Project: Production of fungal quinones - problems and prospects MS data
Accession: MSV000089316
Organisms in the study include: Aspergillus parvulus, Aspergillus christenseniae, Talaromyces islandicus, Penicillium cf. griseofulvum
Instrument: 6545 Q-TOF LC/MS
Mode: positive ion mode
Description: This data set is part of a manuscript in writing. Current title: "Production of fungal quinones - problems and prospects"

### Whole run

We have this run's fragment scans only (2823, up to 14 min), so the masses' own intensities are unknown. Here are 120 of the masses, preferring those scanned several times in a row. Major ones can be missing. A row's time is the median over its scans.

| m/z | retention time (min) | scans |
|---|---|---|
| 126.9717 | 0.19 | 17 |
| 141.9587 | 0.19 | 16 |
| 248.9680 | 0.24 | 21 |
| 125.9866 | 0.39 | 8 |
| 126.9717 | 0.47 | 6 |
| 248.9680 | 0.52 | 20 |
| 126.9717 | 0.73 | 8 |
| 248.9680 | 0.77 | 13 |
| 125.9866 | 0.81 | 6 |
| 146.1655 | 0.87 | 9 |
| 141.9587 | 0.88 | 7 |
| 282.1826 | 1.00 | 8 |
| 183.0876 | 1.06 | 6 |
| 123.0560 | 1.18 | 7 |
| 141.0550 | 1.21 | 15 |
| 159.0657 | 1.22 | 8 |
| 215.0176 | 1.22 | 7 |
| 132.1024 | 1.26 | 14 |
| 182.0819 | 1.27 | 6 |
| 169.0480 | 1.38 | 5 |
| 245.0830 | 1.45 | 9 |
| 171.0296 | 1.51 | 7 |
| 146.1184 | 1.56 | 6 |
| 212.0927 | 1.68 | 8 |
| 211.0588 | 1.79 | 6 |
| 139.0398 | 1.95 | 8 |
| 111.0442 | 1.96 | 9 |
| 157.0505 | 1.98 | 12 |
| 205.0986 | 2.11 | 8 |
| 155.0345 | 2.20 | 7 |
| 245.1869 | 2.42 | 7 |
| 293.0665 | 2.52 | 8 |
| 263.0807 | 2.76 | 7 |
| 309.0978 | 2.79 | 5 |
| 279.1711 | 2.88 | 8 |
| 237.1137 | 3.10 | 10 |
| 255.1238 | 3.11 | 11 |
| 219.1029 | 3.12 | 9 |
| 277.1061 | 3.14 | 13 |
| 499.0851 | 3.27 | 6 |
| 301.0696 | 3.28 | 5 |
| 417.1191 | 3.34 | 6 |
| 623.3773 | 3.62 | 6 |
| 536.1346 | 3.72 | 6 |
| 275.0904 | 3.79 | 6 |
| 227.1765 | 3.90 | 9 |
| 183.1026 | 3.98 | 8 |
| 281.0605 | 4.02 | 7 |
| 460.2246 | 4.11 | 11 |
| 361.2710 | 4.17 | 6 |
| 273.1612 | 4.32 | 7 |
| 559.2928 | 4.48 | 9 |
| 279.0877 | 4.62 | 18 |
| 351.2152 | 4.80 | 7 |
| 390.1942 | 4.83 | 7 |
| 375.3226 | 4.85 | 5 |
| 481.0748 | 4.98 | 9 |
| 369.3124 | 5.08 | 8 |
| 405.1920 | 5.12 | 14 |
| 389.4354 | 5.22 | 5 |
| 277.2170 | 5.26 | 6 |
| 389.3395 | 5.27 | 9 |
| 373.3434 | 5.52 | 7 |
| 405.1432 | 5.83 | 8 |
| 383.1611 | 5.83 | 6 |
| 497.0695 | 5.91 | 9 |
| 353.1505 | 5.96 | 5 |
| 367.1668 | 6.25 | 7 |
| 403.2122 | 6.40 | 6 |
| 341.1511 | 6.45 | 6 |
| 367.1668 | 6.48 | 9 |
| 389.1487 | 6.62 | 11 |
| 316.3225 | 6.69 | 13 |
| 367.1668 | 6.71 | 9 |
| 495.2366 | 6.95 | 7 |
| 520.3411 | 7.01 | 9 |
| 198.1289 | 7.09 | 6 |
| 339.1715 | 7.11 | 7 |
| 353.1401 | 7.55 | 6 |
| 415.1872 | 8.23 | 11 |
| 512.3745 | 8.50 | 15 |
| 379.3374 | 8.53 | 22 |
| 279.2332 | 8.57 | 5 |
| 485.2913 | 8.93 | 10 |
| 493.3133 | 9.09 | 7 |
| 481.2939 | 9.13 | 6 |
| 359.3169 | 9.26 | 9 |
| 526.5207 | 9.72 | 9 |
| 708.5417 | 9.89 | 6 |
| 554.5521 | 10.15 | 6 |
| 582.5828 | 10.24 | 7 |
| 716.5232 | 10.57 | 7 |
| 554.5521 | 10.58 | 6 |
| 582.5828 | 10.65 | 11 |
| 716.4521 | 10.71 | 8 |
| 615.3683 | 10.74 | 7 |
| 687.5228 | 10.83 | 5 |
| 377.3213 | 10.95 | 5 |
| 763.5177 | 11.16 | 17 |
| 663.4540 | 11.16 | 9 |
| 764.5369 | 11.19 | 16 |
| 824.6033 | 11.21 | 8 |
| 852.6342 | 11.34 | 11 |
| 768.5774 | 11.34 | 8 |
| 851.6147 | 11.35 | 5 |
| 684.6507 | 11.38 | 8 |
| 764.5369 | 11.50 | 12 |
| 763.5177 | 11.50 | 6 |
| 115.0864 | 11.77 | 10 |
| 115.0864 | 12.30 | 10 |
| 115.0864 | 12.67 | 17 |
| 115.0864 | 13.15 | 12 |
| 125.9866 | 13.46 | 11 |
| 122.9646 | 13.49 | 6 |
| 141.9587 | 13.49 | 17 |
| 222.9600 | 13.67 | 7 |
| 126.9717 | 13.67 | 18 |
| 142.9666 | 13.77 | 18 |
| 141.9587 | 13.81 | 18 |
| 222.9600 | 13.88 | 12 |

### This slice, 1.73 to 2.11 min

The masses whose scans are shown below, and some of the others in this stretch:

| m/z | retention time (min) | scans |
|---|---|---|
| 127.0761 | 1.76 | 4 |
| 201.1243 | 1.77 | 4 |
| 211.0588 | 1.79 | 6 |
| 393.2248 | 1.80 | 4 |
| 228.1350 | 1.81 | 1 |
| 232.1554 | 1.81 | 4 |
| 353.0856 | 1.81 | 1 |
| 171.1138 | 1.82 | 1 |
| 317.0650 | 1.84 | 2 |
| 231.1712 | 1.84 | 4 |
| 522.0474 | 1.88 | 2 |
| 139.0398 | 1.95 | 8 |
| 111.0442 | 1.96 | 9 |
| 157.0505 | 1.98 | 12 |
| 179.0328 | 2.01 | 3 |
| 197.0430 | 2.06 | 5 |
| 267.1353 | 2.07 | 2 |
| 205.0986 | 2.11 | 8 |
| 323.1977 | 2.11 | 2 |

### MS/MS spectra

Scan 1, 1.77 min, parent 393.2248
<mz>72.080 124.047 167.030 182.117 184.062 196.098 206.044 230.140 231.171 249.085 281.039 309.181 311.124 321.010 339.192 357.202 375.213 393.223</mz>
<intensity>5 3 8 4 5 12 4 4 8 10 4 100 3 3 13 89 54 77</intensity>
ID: Fragment formulas: 375.213 C17H31N2O7+, 357.202 C17H29N2O6+, 339.192 C17H27N2O5+, 309.181 C16H25N2O4+. Likely formula C17H32N2O8 ([M+H]+, ion C17H33N2O8+). Estimated probability 0.90.

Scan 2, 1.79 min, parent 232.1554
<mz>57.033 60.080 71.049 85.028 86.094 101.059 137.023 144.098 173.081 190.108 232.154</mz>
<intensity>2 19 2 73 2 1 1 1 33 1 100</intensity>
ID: Neutral losses: C3H9N (trimethylamine) to 173.081. Characteristic ions: 85.028 acylcarnitine marker, 60.080 protonated trimethylamine. Lipid CAR 4:0 (C11H22NO4, [M]+), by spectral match. The spectrum gives chain length, not branching or attachment site.

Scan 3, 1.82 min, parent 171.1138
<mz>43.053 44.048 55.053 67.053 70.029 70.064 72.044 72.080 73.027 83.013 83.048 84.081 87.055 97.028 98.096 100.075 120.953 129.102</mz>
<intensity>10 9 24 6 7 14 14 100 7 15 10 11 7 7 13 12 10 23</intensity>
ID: Neutral losses: C2H2O to 129.102. Peaks explained: 129.102 C6H13N2O+, 83.013 C4H3O2+, 72.080 C4H10N+, 72.044 C3H6NO+, 70.064 C4H8N+, 55.053 C4H7+. Likely formula C8H14N2O2 ([M+H]+, ion C8H15N2O2+). Estimated probability 0.89.
Ranked candidates for C8H14N2O2 [M+H]+:
- 2-methyl-5-propan-2-yl-2,5-dihydropyrazine-3,6-diol, CC1N=C(O)C(C(C)C)N=C1O, p=32%
- N-[(4,4-dimethyl-5H-1,3-oxazol-2-yl)methyl]acetamide, CC(=O)NCC1=NC(C)(C)CO1, p=3%
- something else, p=65%

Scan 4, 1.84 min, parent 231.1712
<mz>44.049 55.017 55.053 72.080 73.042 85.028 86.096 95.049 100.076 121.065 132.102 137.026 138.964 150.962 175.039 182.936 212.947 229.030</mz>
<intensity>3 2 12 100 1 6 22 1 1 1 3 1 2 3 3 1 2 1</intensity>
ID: Fragment formulas: 86.096 C5H12N+, 85.028 C4H5O2+, 72.080 C4H10N+, 55.053 C4H7+. Likely formula C11H22N2O3 ([M+H]+, ion C11H23N2O3+). Estimated probability 0.99. Likely class: Carboxylic acids and derivatives.
Ranked candidates for C11H22N2O3 [M+H]+:
- Valylleucine, CC(C)CC(NC(=O)C(N)C(C)C)C(=O)O, p=8%
- ValylIsoleucine, CCC(C)C(NC(=O)C(N)C(C)C)C(=O)O, p=5%
- something else, p=87%

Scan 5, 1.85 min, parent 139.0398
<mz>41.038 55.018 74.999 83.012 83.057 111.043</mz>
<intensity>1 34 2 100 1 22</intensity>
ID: Assigned product ions: 111.043 C6H7O2+, 83.012 C4H3O2+, 55.018 C3H3O+. Ion formula C7H7O3+; adduct and structure open. Estimated probability 0.99.
Ranked candidates for C7H8O4 [M+H-H2O]+:
- 4,7-dioxohept-5-enoic acid, O=CC=CC(=O)CCC(=O)O, p=16%
- Deoxypatulinic acid, O=C(O)CC1=COCCC1=O, p=4%
- something else, p=80%

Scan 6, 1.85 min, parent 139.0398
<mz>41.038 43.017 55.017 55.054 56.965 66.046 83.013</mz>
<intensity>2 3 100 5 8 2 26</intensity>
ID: Fragments: 83.013 C4H3O2+, 55.017 C3H3O+. Ion formula C7H7O3+; adduct and structure open. Estimated probability 1.00.

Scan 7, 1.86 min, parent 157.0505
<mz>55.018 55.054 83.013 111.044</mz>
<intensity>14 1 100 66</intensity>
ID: Assigned product ions: 111.044 C6H7O2+, 83.013 C4H3O2+, 55.018 C3H3O+. Likely formula C7H8O4 ([M+H]+, ion C7H9O4+). Estimated probability 0.96.
Ranked candidates for C7H8O4 [M+H]+:
- Deoxypatulinic acid, O=C(O)CC1=COCCC1=O, p=8%
- 4,7-dioxohept-5-enoic acid, O=CC=CC(=O)CCC(=O)O, p=5%
- something else, p=87%

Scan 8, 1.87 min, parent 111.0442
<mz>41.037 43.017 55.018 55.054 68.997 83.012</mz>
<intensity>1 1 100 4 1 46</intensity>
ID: Fragment formulas: 83.012 C4H3O2+, 55.054 C4H7+, 55.018 C3H3O+. Tentative composition C6H7O2+. Estimated probability 0.50.

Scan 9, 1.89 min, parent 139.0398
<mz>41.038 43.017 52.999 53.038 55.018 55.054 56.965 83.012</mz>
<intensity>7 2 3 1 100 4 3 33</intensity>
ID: Appears at about the same time as scan 7, and the two masses fit one molecule, C7H8O4, as [M+H]+ there and [M+H-H2O]+ here. The ion is then C7H7O3+.

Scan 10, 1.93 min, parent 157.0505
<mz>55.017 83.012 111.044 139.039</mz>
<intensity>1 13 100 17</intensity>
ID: Assigned ions: 139.039 C7H7O3+, 111.044 C6H7O2+, 83.012 C4H3O2+. Likely formula C7H8O4 ([M+H]+, ion C7H9O4+). Estimated probability 0.99.
Ranked candidates for C7H8O4 [M+H]+:
- Deoxypatulinic acid, O=C(O)CC1=COCCC1=O, p=24%
- 4,7-dioxohept-5-enoic acid, O=CC=CC(=O)CCC(=O)O, p=7%
- something else, p=69%

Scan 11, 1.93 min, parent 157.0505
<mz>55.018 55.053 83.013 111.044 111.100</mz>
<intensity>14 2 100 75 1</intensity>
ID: Assigned ions: 111.044 C6H7O2+, 83.013 C4H3O2+, 55.018 C3H3O+. Likely formula C7H8O4 ([M+H]+, ion C7H9O4+). Estimated probability 0.96.
Ranked candidates for C7H8O4 [M+H]+:
- Deoxypatulinic acid, O=C(O)CC1=COCCC1=O, p=8%
- 4,7-dioxohept-5-enoic acid, O=CC=CC(=O)CCC(=O)O, p=5%
- something else, p=87%

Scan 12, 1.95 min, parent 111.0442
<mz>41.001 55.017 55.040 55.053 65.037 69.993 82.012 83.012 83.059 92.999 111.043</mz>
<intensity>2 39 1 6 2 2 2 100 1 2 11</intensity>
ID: Tentative composition C6H7O2+. Estimated probability 0.50.

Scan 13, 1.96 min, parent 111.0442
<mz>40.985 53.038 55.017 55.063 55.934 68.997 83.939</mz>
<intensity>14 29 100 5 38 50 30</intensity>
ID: Assigned ions: 68.997 C3HO2+, 55.017 C3H3O+, 53.038 C4H5+. Likely formula C6H6O2 ([M+H]+, ion C6H7O2+). Estimated probability 0.96.
Ranked candidates for C6H6O2 [M+H]+:
- 5-Methylfurfural, Cc1ccc(C=O)o1, p=24%
- 2-Acetylfuran, CC(=O)c1ccco1, p=17%
- 2-ethenoxyfuran, C=COc1ccco1, p=7%
- something else, p=52%

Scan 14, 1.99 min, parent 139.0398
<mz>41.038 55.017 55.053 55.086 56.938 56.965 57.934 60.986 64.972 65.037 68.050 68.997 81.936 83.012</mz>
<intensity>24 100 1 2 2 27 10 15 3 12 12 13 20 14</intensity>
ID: Elutes with scan 7, and together they fit one molecule, C7H8O4, as [M+H]+ there and [M+H-H2O]+ here. So this ion is probably C7H7O3+.
Ranked candidates for C7H6O3 [M+H]+:
- C#CCOC(=O)C=CC=O (in silico), p=12%
- something else, p=88%

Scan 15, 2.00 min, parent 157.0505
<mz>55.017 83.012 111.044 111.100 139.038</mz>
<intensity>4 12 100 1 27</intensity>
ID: Likely formula C7H8O4 ([M+H]+, ion C7H9O4+). Estimated probability 0.99.
Ranked candidates for C7H8O4 [M+H]+:
- Deoxypatulinic acid, O=C(O)CC1=COCCC1=O, p=24%
- 4,7-dioxohept-5-enoic acid, O=CC=CC(=O)CCC(=O)O, p=7%
- something else, p=69%

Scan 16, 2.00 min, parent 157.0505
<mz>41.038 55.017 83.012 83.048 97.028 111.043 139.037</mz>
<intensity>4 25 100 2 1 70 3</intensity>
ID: Fragments: 111.043 C6H7O2+, 83.012 C4H3O2+, 55.017 C3H3O+. Likely formula C7H8O4 ([M+H]+, ion C7H9O4+). Estimated probability 0.96.
Ranked candidates for C7H8O4 [M+H]+:
- Deoxypatulinic acid, O=C(O)CC1=COCCC1=O, p=8%
- 4,7-dioxohept-5-enoic acid, O=CC=CC(=O)CCC(=O)O, p=5%
- something else, p=87%

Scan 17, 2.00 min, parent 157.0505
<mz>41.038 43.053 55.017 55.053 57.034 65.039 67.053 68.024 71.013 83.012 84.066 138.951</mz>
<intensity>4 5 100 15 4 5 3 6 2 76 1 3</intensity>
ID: Fragments: 83.012 C4H3O2+, 65.039 C5H5+, 55.053 C4H7+, 55.017 C3H3O+, 43.053 C3H7+, 41.038 C3H5+. Likely formula C7H8O4 ([M+H]+, ion C7H9O4+). Estimated probability 0.88.

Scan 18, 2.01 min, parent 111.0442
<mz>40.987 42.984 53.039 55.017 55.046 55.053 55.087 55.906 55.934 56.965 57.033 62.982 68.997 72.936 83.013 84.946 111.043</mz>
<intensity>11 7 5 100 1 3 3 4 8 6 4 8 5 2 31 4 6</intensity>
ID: Fragments: 83.013 C4H3O2+, 68.997 C3HO2+, 55.017 C3H3O+, 53.039 C4H5+. Ion formula C6H7O2+; adduct and structure open. Estimated probability 0.99.
Ranked candidates for C6H8O3 [M+H-H2O]+:
- 3,4-dihydro-2H-pyran-5-carboxylic acid, O=C(O)C1=COCCC1, p=14%
- O=C1CCOC=C1CO (in silico), p=9%
- something else, p=77%

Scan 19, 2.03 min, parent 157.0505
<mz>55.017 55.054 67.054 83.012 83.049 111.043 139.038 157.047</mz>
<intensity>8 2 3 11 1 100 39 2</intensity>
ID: Peaks explained: 139.038 C7H7O3+, 111.043 C6H7O2+, 83.012 C4H3O2+, 55.017 C3H3O+. Likely formula C7H8O4 ([M+H]+, ion C7H9O4+). Estimated probability 0.99.
Ranked candidates for C7H8O4 [M+H]+:
- Deoxypatulinic acid, O=C(O)CC1=COCCC1=O, p=24%
- 4,7-dioxohept-5-enoic acid, O=CC=CC(=O)CCC(=O)O, p=7%
- something else, p=69%

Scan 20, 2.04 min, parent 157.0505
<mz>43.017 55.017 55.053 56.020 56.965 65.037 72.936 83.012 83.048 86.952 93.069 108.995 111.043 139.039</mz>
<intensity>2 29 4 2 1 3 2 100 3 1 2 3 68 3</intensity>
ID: Assigned ions: 111.043 C6H7O2+, 83.012 C4H3O2+. Likely formula C7H8O4 ([M+H]+, ion C7H9O4+). Estimated probability 0.94.
Ranked candidates for C7H8O4 [M+H]+:
- Deoxypatulinic acid, O=C(O)CC1=COCCC1=O, p=23%
- 4,7-dioxohept-5-enoic acid, O=CC=CC(=O)CCC(=O)O, p=7%
- something else, p=70%

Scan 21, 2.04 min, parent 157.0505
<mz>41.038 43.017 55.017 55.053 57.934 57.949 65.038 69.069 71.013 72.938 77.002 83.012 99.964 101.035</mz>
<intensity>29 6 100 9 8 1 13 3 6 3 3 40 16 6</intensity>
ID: Fragments: 83.012 C4H3O2+, 55.017 C3H3O+, 41.038 C3H5+. Likely formula C7H8O4 ([M+H]+, ion C7H9O4+). Estimated probability 0.86.

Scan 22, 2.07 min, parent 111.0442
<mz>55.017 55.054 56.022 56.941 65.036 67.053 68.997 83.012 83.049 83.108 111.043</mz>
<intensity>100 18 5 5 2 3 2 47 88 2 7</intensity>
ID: Fragments: 83.049 C5H7O+, 83.012 C4H3O2+, 55.054 C4H7+, 55.017 C3H3O+. Tentative composition C6H7O2+. Estimated probability 0.89.

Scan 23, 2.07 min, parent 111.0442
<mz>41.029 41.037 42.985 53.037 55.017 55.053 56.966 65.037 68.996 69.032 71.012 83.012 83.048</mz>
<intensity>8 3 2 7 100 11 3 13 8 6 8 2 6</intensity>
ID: Fragments: 71.012 C3H3O2+, 68.996 C3HO2+, 65.037 C5H5+, 55.053 C4H7+, 55.017 C3H3O+, 53.037 C4H5+. Tentative composition C6H7O2+. Estimated probability 0.89.

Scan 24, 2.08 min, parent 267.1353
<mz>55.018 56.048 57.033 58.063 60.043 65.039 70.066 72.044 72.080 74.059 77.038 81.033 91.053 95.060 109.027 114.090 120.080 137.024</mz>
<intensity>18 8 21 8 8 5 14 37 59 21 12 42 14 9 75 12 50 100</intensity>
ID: Assigned ions: 137.024 C7H5O3+, 109.027 C6H5O2+. Likely formula C13H18N2O4 ([M+H]+, ion C13H19N2O4+). Estimated probability 0.97. Likely class: Benzene and substituted derivatives.
Ranked candidates for C13H18N2O4 [M+H]+:
- CC(=O)NCCCCNC(=O)c1cccc(O)c1O (in silico), p=19%
- something else, p=81%

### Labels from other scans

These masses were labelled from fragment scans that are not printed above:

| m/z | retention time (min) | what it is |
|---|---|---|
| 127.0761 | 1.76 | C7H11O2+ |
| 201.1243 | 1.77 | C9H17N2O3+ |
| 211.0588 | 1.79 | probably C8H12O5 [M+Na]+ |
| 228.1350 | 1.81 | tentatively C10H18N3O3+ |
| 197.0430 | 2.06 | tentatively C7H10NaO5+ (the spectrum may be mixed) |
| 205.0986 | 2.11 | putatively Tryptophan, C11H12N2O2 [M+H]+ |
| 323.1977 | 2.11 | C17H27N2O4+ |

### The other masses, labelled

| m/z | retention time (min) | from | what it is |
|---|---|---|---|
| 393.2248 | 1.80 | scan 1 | probably C17H32N2O8 [M+H]+ |
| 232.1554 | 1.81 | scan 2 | putatively CAR 4:0, C11H22NO4 [M]+ |
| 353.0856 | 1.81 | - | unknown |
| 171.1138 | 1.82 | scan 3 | probably C8H14N2O2 [M+H]+ |
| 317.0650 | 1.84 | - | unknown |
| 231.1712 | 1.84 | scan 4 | probably C11H22N2O3 [M+H]+ |
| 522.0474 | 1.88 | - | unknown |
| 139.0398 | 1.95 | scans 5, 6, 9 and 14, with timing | probably [M+H-H2O]+ of the molecule that gives 157.0505 (C7H8O4) |
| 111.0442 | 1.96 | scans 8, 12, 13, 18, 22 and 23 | probably C6H6O2 [M+H]+ |
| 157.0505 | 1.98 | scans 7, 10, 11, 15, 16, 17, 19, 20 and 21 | probably C7H8O4 [M+H]+ |
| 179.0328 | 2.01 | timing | probably [M+Na]+ of the molecule that gives 157.0505 (C7H8O4) |
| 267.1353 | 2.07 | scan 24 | probably C13H18N2O4 [M+H]+ |

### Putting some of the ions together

- At 1.98 min, 3 masses probably come from one molecule, C7H8O4: 157.0505 [M+H]+, 179.0328 [M+Na]+ and 139.0398 [M+H-H2O]+.